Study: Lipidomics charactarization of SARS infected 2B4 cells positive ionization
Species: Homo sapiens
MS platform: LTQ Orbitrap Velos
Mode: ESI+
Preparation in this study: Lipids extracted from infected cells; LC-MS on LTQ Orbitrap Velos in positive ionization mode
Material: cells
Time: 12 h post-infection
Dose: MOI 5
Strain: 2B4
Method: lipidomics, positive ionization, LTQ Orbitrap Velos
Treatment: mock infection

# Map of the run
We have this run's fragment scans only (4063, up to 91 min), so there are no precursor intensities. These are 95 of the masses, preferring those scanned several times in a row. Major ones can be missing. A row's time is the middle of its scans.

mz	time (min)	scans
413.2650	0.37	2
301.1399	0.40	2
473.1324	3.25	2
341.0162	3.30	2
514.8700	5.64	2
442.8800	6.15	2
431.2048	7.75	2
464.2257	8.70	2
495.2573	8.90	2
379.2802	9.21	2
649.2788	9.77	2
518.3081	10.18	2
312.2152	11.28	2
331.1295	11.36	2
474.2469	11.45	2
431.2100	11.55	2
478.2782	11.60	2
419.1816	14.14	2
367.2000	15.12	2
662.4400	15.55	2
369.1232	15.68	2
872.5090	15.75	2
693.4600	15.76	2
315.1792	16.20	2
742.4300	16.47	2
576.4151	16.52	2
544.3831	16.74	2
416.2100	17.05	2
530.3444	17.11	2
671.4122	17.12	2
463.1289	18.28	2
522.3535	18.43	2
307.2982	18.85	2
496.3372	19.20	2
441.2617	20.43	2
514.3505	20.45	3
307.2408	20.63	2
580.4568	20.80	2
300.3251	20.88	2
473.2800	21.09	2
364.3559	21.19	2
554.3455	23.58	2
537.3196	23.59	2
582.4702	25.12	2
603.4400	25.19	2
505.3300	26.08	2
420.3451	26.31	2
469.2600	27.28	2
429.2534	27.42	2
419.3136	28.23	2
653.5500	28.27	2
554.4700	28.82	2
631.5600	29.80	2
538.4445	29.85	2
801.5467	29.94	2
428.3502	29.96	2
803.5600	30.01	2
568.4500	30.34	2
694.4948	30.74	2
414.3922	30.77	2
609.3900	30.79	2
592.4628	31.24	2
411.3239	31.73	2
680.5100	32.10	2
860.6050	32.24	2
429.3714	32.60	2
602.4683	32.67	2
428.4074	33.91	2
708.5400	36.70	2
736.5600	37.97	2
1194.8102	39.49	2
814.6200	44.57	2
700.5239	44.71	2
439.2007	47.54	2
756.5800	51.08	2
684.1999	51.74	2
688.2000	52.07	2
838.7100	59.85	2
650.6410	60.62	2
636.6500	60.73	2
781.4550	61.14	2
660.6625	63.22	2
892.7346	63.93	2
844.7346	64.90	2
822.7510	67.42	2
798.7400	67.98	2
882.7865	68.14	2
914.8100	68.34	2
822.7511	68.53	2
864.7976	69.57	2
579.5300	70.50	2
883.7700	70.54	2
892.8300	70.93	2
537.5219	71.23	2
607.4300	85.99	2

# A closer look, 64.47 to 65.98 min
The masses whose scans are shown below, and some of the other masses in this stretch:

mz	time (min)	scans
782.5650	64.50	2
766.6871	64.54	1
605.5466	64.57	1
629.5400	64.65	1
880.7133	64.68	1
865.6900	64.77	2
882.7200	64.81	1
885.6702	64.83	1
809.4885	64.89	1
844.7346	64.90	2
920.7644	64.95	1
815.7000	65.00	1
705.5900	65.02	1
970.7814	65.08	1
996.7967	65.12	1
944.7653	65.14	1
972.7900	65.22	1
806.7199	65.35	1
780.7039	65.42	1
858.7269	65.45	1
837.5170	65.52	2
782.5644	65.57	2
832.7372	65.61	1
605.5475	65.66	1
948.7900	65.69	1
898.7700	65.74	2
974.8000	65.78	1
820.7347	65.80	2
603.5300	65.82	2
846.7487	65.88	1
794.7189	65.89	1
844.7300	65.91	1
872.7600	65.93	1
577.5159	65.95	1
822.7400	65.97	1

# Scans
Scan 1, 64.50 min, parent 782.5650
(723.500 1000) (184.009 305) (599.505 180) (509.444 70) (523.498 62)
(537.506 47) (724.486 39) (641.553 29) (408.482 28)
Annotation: Best ion formula, uncertain: C42H82NNaO8P+. This scan alone may not settle the call.

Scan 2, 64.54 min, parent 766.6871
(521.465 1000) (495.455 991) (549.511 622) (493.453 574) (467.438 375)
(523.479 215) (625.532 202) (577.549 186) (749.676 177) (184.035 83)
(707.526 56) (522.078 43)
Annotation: The ion is C47H92NO6+. This scan alone may not settle the call.

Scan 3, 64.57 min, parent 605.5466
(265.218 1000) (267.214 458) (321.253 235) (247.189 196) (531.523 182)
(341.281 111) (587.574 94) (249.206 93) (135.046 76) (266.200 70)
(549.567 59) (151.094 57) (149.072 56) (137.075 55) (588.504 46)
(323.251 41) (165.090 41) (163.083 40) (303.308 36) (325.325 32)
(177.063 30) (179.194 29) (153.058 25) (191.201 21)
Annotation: The ion is C39H73O4+. This scan alone may not settle the call.

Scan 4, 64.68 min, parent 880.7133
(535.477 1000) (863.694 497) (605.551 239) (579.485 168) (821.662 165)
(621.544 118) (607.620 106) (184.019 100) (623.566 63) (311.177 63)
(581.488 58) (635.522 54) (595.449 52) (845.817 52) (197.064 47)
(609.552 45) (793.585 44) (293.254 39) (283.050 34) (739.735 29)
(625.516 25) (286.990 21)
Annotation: Best ion formula, uncertain: C52H99NO7P+. This scan alone may not settle the call.

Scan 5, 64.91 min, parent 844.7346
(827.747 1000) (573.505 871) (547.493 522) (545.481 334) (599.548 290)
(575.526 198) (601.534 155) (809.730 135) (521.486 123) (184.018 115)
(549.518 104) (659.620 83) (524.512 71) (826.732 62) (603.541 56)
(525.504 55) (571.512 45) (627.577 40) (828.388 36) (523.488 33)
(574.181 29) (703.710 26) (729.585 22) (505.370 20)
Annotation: Best ion formula, uncertain: C53H98NO6+. This scan alone may not settle the call.

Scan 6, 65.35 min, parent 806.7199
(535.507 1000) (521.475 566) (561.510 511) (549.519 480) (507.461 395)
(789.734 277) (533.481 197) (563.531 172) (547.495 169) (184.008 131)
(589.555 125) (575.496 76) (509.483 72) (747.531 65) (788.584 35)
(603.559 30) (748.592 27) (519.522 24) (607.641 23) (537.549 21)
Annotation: Best ion formula, uncertain: C50H96NO6+. This scan alone may not settle the call. (p = 0.73).
Annotated peaks: 535.507: C35H67O3+; 547.495: C35H65NO3+•; 561.510: C36H67NO3+•; 589.555: C39H73O3+

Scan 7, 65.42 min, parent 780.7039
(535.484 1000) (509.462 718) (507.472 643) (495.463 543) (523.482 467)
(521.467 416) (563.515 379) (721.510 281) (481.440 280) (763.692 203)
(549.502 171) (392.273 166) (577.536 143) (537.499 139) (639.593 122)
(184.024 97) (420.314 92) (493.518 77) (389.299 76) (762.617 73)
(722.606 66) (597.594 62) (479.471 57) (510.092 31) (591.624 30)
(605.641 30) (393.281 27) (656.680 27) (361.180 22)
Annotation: Best ion formula, uncertain: C48H94NO6+.

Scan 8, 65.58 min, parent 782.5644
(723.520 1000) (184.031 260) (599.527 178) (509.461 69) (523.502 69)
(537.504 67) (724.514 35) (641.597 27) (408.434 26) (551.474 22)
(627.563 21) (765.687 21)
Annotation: The ion is C42H82NNaO8P+. This scan alone may not settle the call.

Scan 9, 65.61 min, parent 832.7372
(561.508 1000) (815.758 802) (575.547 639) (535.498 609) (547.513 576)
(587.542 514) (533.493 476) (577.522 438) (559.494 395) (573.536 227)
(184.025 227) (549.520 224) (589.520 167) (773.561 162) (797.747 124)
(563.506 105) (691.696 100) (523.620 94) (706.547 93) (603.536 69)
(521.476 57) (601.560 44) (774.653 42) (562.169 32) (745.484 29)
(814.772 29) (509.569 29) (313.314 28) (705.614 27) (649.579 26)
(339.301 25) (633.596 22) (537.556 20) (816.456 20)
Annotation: Best ion formula, uncertain: C52H98NO6+. This scan alone may not settle the call.

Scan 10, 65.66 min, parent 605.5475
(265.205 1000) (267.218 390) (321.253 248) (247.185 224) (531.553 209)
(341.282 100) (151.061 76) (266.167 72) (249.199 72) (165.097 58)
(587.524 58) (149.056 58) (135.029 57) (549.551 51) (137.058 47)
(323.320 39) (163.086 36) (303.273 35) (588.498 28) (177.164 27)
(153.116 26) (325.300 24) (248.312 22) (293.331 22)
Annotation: The ion is C39H73O4+. This scan alone may not settle the call.

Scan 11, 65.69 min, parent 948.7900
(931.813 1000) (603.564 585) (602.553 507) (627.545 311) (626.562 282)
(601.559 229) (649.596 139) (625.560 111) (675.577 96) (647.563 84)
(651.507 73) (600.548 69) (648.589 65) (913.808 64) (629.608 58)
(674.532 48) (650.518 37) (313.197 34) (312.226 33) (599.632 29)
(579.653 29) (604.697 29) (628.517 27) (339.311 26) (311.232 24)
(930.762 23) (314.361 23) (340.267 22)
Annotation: Best ion formula, uncertain: C61H104NO6+. What was isolated is the M+2 isotope of that ion.

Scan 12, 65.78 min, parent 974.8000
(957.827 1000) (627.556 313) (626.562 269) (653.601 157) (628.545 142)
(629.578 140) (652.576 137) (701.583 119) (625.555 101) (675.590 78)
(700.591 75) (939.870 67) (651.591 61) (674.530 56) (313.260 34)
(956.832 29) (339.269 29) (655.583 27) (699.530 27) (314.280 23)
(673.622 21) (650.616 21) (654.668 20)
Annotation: Best ion formula, uncertain: C63H106NO6+. What was isolated is the M+2 isotope of that ion. (p = 0.67)

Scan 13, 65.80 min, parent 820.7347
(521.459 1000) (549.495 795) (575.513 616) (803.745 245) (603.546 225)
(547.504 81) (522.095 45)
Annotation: The ion is C51H98NO6+. This scan alone may not settle the call.

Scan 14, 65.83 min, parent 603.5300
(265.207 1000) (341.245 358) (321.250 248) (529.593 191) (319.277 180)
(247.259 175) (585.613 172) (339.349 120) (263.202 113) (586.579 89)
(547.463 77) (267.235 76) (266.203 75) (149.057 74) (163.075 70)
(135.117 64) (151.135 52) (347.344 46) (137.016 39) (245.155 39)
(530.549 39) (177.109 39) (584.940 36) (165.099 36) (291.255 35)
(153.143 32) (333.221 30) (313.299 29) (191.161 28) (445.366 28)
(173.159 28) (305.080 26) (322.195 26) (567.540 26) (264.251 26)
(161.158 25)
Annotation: Best ion formula, uncertain: C39H71O4+. This scan alone may not settle the call. Some main peaks are unassigned, so the spectrum may be mixed.

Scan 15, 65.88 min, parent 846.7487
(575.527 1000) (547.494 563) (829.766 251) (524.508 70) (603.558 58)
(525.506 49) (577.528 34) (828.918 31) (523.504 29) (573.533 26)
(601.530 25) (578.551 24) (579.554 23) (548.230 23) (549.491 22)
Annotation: Best ion formula, uncertain: C53H100NO6+. This scan alone may not settle the call. (p = 0.76).
Annotated peaks: 547.494: C35H65NO3+•; 575.527: C37H69NO3+•

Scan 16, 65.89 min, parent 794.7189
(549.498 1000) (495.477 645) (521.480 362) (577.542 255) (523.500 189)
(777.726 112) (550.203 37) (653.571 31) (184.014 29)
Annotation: Best ion formula, uncertain: C49H96NO6+. This scan alone may not settle the call.

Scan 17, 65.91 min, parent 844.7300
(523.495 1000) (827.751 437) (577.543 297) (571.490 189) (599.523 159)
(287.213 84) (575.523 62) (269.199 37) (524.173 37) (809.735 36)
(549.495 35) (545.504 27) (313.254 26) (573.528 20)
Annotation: The ion is C51H99NNaO6+. This ion alone may not settle the call. (p = 0.90).
Annotated peaks: 571.490: C34H67O6+; 575.523: C34H71O6+; 599.523: C36H71O6+

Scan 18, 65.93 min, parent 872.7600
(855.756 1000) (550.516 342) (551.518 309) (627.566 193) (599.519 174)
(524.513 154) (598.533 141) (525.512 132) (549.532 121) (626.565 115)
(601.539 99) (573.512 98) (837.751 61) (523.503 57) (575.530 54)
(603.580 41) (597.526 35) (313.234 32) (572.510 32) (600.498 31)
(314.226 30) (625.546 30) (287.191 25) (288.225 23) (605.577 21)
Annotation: Best ion formula, uncertain: C55H100NO6+. What was isolated is the M+2 isotope of that ion.

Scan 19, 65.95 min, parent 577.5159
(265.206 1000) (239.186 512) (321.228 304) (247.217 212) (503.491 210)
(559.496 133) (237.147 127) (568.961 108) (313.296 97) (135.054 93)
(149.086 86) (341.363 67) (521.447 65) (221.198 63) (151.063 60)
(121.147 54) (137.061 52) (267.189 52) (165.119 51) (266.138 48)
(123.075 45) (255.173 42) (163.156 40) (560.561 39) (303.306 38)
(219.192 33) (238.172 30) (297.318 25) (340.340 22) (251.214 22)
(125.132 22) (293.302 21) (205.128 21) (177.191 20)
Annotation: The ion is C37H69O4+. This scan alone may not settle the call. Some main peaks are unassigned, so the spectrum may be mixed.

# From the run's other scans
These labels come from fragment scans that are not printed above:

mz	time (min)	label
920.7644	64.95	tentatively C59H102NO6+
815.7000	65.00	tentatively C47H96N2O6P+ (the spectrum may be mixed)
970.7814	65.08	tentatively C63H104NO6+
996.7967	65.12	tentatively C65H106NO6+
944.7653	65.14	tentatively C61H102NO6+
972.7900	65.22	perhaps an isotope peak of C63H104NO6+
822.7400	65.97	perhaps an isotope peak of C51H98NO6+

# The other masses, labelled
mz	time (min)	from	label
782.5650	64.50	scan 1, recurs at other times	tentatively C42H82NNaO8P+ (perhaps background, or a peak's tail)
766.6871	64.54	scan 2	probably C47H92NO6+
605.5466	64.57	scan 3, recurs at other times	probably C39H73O4+ (perhaps background, or a peak's tail)
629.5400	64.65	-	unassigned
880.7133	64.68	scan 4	tentatively C52H99NO7P+
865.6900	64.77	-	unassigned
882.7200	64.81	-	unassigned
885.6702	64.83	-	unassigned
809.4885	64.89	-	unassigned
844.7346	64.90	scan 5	tentatively C53H98NO6+
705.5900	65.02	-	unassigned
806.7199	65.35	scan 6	tentatively C50H96NO6+
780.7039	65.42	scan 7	tentatively C48H94NO6+
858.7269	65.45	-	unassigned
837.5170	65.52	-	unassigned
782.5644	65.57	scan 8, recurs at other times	probably C42H82NNaO8P+ (perhaps background, or a peak's tail)
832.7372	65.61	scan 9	tentatively C52H98NO6+
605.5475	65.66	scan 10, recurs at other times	probably C39H73O4+ (perhaps background, or a peak's tail)
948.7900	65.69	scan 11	perhaps an isotope peak of C61H104NO6+
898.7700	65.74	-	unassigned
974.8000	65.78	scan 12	perhaps an isotope peak of C63H106NO6+
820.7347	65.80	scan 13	probably C51H98NO6+
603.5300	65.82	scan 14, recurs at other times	tentatively C39H71O4+ (the spectrum may be mixed) (perhaps background, or a peak's tail)
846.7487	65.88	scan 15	tentatively C53H100NO6+
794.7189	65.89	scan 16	tentatively C49H96NO6+
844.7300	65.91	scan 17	probably C51H99NNaO6+
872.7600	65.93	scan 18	perhaps an isotope peak of C55H100NO6+
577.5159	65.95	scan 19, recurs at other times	probably C37H69O4+ (the spectrum may be mixed) (perhaps background, or a peak's tail)